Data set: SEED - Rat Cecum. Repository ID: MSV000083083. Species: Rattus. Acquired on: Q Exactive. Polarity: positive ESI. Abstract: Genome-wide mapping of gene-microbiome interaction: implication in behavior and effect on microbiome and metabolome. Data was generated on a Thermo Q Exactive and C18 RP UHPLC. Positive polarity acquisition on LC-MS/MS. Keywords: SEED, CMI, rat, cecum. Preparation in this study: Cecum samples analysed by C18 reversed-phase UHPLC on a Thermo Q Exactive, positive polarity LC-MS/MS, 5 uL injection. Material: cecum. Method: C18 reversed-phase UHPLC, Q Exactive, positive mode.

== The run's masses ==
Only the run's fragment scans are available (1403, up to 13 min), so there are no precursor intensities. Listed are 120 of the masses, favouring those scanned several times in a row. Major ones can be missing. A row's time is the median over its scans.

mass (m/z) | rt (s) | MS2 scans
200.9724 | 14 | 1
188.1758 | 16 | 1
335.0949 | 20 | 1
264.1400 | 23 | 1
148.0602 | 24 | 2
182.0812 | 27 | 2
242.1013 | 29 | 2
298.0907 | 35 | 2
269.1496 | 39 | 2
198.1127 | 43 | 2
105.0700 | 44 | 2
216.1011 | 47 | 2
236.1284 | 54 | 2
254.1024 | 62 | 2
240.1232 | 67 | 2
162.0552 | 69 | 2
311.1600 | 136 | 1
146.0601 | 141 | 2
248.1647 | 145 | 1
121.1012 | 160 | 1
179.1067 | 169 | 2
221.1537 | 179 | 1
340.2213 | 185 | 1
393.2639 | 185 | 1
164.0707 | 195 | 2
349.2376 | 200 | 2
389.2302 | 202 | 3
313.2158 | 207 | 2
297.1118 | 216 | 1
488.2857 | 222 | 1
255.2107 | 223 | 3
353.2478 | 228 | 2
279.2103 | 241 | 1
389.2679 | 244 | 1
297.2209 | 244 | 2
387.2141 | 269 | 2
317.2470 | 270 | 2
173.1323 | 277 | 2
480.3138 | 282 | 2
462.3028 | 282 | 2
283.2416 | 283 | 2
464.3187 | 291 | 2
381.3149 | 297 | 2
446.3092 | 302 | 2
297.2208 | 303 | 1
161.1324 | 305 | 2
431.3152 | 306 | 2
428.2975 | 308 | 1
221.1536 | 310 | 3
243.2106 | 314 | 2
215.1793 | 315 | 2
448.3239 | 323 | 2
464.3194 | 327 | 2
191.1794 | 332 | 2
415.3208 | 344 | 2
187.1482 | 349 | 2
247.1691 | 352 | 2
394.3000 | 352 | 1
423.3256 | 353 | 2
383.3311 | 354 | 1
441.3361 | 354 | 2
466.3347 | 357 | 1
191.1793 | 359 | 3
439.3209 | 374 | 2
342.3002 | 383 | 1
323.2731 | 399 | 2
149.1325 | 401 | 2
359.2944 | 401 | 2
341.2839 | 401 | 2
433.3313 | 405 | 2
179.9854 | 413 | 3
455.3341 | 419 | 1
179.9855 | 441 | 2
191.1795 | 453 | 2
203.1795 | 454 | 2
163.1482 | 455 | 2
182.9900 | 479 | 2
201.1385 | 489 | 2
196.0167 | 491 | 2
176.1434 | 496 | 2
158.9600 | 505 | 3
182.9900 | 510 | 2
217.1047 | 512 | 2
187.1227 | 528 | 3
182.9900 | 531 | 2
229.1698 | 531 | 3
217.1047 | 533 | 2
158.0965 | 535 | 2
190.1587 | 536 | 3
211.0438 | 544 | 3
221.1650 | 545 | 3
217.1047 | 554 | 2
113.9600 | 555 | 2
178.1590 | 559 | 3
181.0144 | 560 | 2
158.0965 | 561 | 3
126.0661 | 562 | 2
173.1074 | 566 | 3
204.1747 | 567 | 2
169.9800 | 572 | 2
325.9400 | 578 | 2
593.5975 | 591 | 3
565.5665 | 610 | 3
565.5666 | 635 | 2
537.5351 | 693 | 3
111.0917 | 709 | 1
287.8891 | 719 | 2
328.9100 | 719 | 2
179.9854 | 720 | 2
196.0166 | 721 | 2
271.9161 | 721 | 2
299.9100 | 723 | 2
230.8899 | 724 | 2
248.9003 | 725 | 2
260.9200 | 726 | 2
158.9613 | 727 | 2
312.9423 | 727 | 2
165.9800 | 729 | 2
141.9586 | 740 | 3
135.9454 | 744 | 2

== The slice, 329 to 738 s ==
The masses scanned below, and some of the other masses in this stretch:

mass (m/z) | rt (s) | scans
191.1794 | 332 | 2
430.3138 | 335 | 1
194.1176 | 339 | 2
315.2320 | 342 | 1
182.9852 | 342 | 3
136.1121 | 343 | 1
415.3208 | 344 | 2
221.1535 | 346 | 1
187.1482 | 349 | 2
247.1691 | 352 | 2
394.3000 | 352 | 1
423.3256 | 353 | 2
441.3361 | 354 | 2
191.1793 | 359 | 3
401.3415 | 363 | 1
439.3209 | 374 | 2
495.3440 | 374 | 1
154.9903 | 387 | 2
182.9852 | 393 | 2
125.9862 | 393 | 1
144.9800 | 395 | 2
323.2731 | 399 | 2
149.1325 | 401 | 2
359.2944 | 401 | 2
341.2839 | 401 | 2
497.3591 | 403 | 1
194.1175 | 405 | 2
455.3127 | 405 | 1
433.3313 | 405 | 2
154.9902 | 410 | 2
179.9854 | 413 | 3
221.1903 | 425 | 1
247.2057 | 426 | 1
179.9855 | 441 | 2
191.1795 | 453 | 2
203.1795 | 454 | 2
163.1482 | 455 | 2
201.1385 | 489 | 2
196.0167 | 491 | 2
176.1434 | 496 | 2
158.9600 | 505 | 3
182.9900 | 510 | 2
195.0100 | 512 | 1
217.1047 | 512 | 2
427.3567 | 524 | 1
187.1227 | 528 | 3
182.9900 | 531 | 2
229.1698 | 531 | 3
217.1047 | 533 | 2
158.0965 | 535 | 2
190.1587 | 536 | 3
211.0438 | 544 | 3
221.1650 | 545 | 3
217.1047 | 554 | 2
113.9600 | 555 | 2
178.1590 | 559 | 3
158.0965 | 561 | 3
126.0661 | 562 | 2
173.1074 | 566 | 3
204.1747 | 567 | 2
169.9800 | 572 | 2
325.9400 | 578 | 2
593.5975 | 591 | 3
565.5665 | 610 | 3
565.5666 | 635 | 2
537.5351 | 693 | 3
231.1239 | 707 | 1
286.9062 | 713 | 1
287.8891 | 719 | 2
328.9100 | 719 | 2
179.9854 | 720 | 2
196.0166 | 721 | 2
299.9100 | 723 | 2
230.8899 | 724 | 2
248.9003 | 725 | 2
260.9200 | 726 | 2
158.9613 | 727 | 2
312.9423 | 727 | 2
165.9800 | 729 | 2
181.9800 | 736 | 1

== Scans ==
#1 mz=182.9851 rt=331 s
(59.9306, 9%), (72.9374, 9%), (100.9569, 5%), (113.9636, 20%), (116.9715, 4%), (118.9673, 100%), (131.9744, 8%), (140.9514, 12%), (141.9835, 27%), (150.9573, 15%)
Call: Likely inorganic or metal-containing ion.

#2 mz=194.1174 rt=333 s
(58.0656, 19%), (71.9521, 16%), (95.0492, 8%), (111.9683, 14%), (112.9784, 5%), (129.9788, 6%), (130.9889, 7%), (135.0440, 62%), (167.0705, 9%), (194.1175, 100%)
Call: Likely formula C11H16NO2 ([M]+, ion C11H16NO2+).
Peak formulas, by exact mass: 58.0656 = C3H8N+ loss of C8H8O2; 95.0492 = C6H7O+ loss of C5H9NO; 135.0440 = C8H7O2+ loss of C3H9N; 194.1175 = precursor
Candidates for C11H16NO2 [M]+, with the chance of each: (4-carboxyphenyl)methyl-trimethylazanium, C[N+](C)(C)Cc1ccc(C(=O)O)cc1: 48%; (3-carboxyphenyl)methyl-trimethylazanium, C[N+](C)(C)Cc1cccc(C(=O)O)c1: 3%; other: 49%

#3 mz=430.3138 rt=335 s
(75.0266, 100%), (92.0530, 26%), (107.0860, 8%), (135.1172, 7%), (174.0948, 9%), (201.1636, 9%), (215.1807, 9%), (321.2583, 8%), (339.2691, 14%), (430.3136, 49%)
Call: Likely formula C27H47NO3S ([M+H-2H2O]+, ion C27H44NOS+).
Peak formulas, by exact mass: 75.0266 = C3H7S+; 92.0530 = C3H10NS+; 107.0860 = C8H11+; 135.1172 = C10H15+; 174.0948 = C8H16NOS+; 201.1636 = C15H21+; 321.2583 = C24H33+; 339.2691 = C24H35O+ loss of C3H9NS; 430.3136 = precursor
Candidates for C27H47NO3S [M+H-2H2O]+, with the chance of each: CSCCNC(=O)CCC(C)C1CCC2C3C(O)CC4CC(O)CCC4(C)C3CCC12C: 24%; CSCCNC(=O)CCC(C)C1CCC2C3CC(O)C4CC(O)CCC4(C)C3CCC12C (in silico): 11%; CSCCNC(=O)CCC(C)C1CCC2C3CCC4CC(O)CCC4(C)C3CC(O)C12C: 4%; other: 61%

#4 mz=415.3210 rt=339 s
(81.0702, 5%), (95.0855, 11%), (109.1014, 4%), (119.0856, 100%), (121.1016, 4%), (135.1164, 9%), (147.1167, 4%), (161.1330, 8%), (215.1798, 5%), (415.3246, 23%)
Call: The ion is C27H43O3+.
Peak formulas, by exact mass: 81.0702 = C6H9+; 95.0855 = C7H11+; 119.0856 = C9H11+; 135.1164 = C10H15+; 147.1167 = C11H15+; 161.1330 = C12H17+; 215.1798 = C16H23+; 415.3246 = precursor

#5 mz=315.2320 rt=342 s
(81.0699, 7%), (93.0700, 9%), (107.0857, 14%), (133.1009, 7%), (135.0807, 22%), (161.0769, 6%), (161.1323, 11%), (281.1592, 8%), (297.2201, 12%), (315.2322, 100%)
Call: The ion is C21H31O2+. Likely class: Steroids and steroid derivatives.
Peak formulas, by exact mass: 81.0699 = C6H9+; 93.0700 = C7H9+; 107.0857 = C8H11+; 133.1009 = C10H13+ loss of C11H18O2; 135.0807 = C9H11O+ loss of C12H20O; 161.1323 = C12H17+ loss of C9H14O2; 315.2322 = precursor
Candidates, with the chance of each: C=CC1CC2(C)C(=CC1=O)CCC1C2CCC2(C)C(O)CCC12 as [M+H]+: 9%; CC1CC2(C)C(=CC1=O)CCC1C2C(O)CC2(C)C1CCC2(C)O as [M+H-H2O]+: 6%; CC1=CC2(C)C(=CC1=O)CCC1C2CCC2(C)C1CCC2(C)O as [M+H]+ (in silico): 5%; C=C1C(=C)C2(C)C(CCC3C4CCC(O)C4(C)CCC32)CC1=O as [M+H]+: 5%; other: 75%

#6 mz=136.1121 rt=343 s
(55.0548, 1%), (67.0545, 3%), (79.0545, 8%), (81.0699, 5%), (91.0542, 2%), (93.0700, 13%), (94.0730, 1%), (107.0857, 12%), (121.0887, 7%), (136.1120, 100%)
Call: The ion is C9H14N+.
Peak formulas, by exact mass: 55.0548 = C4H7+ loss of C5H7N; 67.0545 = C5H7+ loss of C4H7N; 79.0545 = C6H7+ loss of C3H7N; 81.0699 = C6H9+ loss of C3H5N; 91.0542 = C7H7+ loss of C2H7N; 93.0700 = C7H9+ loss of C2H5N; 107.0857 = C8H11+ loss of CH3N; 121.0887 = C8H11N+•; 136.1120 = precursor

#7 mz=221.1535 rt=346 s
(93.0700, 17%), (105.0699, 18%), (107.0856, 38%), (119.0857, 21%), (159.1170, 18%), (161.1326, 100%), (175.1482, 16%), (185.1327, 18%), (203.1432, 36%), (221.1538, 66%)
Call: The ion is C14H21O2+.
Peak formulas, by exact mass: 93.0700 = C7H9+ loss of C7H12O2; 105.0699 = C8H9+ loss of C6H12O2; 107.0856 = C8H11+ loss of C6H10O2; 119.0857 = C9H11+ loss of C5H10O2; 159.1170 = C12H15+ loss of C2H6O2; 161.1326 = C12H17+ loss of C2H4O2; 175.1482 = C13H19+ loss of CH2O2; 185.1327 = C14H17+ loss of 2 H2O; 203.1432 = C14H19O+ loss of H2O; 221.1538 = precursor

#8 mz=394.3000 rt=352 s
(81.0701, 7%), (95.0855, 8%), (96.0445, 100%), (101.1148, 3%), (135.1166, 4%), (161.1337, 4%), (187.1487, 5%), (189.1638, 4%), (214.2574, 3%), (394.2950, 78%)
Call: By mass alone: 96.0445 C5H6NO+, 95.0855 C7H11+, 81.0701 C6H9+.

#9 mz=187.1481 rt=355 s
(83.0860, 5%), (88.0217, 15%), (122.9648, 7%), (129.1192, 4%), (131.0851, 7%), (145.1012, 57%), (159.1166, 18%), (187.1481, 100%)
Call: The ion is C14H19+.
Peak formulas, by exact mass: 83.0860 = C6H11+ loss of C8H8; 131.0851 = C10H11+ loss of C4H8; 145.1012 = C11H13+ loss of C3H6; 159.1166 = C12H15+ loss of C2H4; 187.1481 = precursor

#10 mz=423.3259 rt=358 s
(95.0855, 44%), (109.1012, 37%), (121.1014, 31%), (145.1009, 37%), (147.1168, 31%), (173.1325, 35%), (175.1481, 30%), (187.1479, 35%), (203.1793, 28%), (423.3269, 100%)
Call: The ion is C29H43O2+.
Peak formulas, by exact mass: 95.0855 = C7H11+; 109.1012 = C8H13+; 121.1014 = C9H13+; 145.1009 = C11H13+; 147.1168 = C11H15+; 173.1325 = C13H17+; 175.1481 = C13H19+; 187.1479 = C14H19+; 203.1793 = C15H23+; 423.3269 = precursor

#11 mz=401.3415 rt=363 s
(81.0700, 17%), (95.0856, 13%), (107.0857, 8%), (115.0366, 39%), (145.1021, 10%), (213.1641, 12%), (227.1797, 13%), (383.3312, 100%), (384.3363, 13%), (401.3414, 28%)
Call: Tentative composition C27H45O2+. Likely class: Steroids and steroid derivatives.
Peak formulas, by exact mass: 81.0700 = C6H9+; 95.0856 = C7H11+; 107.0857 = C8H11+; 145.1021 = C11H13+; 213.1641 = C16H21+ loss of C11H24O2; 227.1797 = C17H23+ loss of C10H22O2; 383.3312 = C27H43O+ loss of H2O; 401.3414 = precursor
Candidates for C27H44O2 [M+H]+, with the chance of each: 27alpha-Hydroxy-8-dehydrocholesterol, CC(CO)CCCC(C)C1CCC2C3=C(CCC21C)C1(C)CCC(O)CC1=CC3: 14%; cholesta-5,7-dien-3beta,25-diol, CC(CCCC(C)(C)O)C1CCC2C3=CC=C4CC(O)CCC4(C)C3CCC21C: 7%; cholesta-5,7-dien-3beta,24S-diol, CC(C)C(O)CCC(C)C1CCC2C3=CC=C4CC(O)CCC4(C)C3CCC21C: 5%; other: 74%

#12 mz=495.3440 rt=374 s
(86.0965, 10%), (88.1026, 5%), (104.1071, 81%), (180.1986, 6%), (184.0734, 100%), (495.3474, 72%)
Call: By mass alone: 104.1071 C5H14NO+, 86.0965 C5H12N+. Often a marker: 104.1071 (choline); isomers are possible.

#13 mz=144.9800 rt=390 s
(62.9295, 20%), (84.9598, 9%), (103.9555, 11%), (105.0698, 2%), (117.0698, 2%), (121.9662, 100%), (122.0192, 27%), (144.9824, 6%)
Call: Likely inorganic or metal-containing ion.

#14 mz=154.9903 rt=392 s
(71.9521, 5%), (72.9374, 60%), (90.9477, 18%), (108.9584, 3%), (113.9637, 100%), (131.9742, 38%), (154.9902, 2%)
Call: Likely inorganic or metal-containing ion.

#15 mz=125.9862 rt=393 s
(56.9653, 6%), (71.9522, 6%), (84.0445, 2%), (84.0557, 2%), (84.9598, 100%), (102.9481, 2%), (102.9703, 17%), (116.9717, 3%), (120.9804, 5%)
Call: Probably not a sample metabolite as such: calcium adduct ion, CaC3H4NO2+.

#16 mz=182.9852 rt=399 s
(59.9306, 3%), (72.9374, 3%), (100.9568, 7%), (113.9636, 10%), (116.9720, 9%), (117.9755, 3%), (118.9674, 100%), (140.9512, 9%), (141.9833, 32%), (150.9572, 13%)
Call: Likely inorganic or metal-containing ion.

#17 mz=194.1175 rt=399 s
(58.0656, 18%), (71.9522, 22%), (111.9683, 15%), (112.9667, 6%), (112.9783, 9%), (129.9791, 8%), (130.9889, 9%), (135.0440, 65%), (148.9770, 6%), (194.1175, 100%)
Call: Likely formula C11H16NO2 ([M]+, ion C11H16NO2+).
Peak formulas, by exact mass: 58.0656 = C3H8N+ loss of C8H8O2; 135.0440 = C8H7O2+ loss of C3H9N; 194.1175 = precursor
Candidates for C11H16NO2 [M]+, with the chance of each: (4-carboxyphenyl)methyl-trimethylazanium, C[N+](C)(C)Cc1ccc(C(=O)O)cc1: 48%; (3-carboxyphenyl)methyl-trimethylazanium, C[N+](C)(C)Cc1cccc(C(=O)O)c1: 3%; other: 49%

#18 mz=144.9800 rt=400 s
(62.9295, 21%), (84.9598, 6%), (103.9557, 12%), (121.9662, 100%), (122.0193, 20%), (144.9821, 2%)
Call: Likely inorganic or metal-containing ion.

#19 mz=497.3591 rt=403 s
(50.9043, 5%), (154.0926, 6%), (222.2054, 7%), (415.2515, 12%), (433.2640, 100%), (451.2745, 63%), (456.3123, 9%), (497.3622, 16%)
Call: Tentative composition C30H50NaO4+. A better scan would help confirm this. Some main peaks are unassigned, so the spectrum may be mixed.

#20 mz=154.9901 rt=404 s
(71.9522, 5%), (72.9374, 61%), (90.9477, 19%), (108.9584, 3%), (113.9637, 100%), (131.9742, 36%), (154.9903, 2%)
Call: Likely inorganic or metal-containing ion.

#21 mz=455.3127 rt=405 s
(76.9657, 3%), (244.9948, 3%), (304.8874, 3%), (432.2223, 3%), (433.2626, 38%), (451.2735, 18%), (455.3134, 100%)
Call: The ion is C27H44NaO4+. Another ion of the same compound would help confirm this.

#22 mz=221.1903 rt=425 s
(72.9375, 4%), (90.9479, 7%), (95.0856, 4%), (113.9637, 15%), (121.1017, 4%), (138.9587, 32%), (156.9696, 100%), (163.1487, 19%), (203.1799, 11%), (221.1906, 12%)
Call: Likely formula C15H24O ([M+H]+, ion C15H25O+). Some main peaks are unassigned, so the spectrum may be mixed.

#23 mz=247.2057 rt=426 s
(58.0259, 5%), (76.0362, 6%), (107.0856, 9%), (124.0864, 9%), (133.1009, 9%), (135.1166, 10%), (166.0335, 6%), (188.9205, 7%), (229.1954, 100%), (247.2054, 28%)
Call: Likely formula C17H26O ([M+H]+, ion C17H27O+).
Peak formulas, by exact mass: 107.0856 = C8H11+ loss of C9H16O; 133.1009 = C10H13+ loss of C7H14O; 135.1166 = C10H15+ loss of C7H12O; 229.1954 = C17H25+ loss of H2O; 247.2054 = precursor
Candidates, with the chance of each: Acetylcedrene, CC(=O)C1=C(C)C2CC3(C1)C(C)CCC3C2(C)C as [M+H]+: 19%; CC1(CO)CCCC2(C)C3CC(=O)CCC3CCC12 as [M+H-H2O]+: 3%; other: 78%

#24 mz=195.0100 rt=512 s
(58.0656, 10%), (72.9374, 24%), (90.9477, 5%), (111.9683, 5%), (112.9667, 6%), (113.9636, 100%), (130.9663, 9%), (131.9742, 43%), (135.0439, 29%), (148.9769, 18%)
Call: Likely inorganic or metal-containing ion.

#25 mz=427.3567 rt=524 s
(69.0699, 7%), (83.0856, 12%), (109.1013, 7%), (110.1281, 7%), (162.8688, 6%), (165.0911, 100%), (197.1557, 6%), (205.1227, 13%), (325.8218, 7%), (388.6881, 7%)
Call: Likely formula C29H46O2 ([M+H]+, ion C29H47O2+).
Peak formulas, by exact mass: 69.0699 = C5H9+; 83.0856 = C6H11+; 109.1013 = C8H13+; 165.0911 = C10H13O2+; 205.1227 = C13H17O2+
Candidates for C29H46O2 [M+H]+, with the chance of each: CC(C)=CCCC(C)=CCCC(C)CCCC1(C)CCc2c(C)c(O)c(C)c(C)c2O1: 48%; other: 52%

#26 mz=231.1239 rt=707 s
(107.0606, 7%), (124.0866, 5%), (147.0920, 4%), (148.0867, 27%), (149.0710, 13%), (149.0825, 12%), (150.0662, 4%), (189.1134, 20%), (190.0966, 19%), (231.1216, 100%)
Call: Mass differences fit C2H2O to 189.1134. By mass alone: 149.0825 C7H9N4+, 148.0867 C8H10N3+, 147.0920 C9H11N2+, 124.0866 C6H10N3+, 107.0606 C6H7N2+.

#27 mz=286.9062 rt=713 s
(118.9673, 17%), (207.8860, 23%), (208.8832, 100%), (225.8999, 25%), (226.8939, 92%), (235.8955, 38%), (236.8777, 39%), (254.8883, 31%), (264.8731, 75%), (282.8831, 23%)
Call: Likely inorganic or metal-containing ion.

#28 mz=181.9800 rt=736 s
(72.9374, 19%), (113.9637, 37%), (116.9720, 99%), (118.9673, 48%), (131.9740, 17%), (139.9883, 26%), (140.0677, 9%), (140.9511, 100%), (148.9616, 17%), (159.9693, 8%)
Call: Likely inorganic or metal-containing ion.

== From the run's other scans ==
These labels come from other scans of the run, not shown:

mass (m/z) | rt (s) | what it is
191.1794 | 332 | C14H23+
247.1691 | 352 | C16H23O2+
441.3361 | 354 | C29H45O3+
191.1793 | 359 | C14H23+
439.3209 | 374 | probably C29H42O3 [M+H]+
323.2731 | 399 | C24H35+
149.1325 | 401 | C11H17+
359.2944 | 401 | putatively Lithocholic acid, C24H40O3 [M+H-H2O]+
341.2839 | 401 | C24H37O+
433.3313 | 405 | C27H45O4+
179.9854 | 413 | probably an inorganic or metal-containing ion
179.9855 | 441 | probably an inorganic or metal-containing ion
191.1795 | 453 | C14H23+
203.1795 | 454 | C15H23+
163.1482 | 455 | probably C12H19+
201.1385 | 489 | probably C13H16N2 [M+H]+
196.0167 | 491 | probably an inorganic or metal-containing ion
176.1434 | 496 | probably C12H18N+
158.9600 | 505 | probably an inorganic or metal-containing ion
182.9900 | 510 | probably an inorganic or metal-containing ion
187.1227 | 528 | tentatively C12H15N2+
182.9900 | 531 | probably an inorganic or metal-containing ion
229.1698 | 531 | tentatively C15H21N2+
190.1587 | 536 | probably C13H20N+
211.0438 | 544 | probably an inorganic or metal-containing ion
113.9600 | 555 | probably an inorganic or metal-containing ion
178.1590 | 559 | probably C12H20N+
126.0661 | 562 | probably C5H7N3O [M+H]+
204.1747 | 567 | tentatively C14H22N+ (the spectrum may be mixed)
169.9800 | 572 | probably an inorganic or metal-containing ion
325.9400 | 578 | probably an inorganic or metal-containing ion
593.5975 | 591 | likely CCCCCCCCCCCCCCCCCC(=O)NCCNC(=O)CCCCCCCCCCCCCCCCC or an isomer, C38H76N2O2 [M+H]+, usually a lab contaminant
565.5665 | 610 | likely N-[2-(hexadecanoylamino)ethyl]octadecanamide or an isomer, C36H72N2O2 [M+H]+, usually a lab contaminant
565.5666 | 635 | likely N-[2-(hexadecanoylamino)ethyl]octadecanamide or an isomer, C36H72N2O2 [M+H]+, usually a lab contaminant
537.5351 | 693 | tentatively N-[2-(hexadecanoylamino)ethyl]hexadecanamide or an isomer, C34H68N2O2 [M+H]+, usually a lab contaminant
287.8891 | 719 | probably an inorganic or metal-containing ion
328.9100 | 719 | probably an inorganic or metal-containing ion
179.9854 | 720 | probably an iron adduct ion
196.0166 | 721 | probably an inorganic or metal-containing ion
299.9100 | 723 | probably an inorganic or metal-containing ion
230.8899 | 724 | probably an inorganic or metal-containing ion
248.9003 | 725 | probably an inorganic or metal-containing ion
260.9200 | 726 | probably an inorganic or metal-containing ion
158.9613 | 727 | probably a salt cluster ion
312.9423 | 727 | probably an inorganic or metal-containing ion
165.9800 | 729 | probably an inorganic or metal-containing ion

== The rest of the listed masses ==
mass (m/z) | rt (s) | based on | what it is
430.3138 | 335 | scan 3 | probably C27H47NO3S [M+H-2H2O]+
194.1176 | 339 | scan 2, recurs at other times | probably C11H16NO2 [M]+ (perhaps background, or a peak's tail)
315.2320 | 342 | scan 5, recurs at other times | C21H31O2+ (perhaps background, or a peak's tail)
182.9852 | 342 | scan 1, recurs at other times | probably an inorganic or metal-containing ion (perhaps background, or a peak's tail)
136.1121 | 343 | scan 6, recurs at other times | C9H14N+ (perhaps background, or a peak's tail)
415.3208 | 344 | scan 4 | C27H43O3+
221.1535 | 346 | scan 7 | C14H21O2+
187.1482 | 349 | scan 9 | C14H19+
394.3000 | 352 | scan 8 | unknown
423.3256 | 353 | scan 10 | C29H43O2+
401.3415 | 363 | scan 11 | tentatively C27H45O2+
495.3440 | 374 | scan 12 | unknown
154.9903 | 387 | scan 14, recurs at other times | probably an inorganic or metal-containing ion (perhaps background, or a peak's tail)
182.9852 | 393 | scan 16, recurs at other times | probably an inorganic or metal-containing ion (perhaps background, or a peak's tail)
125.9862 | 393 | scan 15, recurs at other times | probably a calcium adduct ion (perhaps background, or a peak's tail)
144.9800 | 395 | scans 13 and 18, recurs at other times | probably an inorganic or metal-containing ion (perhaps background, or a peak's tail)
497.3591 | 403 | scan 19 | tentatively C30H50NaO4+ (the spectrum may be mixed)
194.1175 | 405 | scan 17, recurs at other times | probably C11H16NO2 [M]+ (perhaps background, or a peak's tail)
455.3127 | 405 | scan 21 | probably C27H44NaO4+
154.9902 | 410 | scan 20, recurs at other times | probably an inorganic or metal-containing ion (perhaps background, or a peak's tail)
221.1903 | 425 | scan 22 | probably C15H24O [M+H]+ (the spectrum may be mixed)
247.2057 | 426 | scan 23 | probably C17H26O [M+H]+
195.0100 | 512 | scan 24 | probably an inorganic or metal-containing ion
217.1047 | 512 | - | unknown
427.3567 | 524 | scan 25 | probably C29H46O2 [M+H]+
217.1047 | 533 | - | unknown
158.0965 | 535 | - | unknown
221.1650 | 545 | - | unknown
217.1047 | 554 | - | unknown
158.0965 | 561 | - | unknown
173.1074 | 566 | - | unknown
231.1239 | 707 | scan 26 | unknown
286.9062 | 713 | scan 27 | probably an inorganic or metal-containing ion
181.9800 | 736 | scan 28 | probably an inorganic or metal-containing ion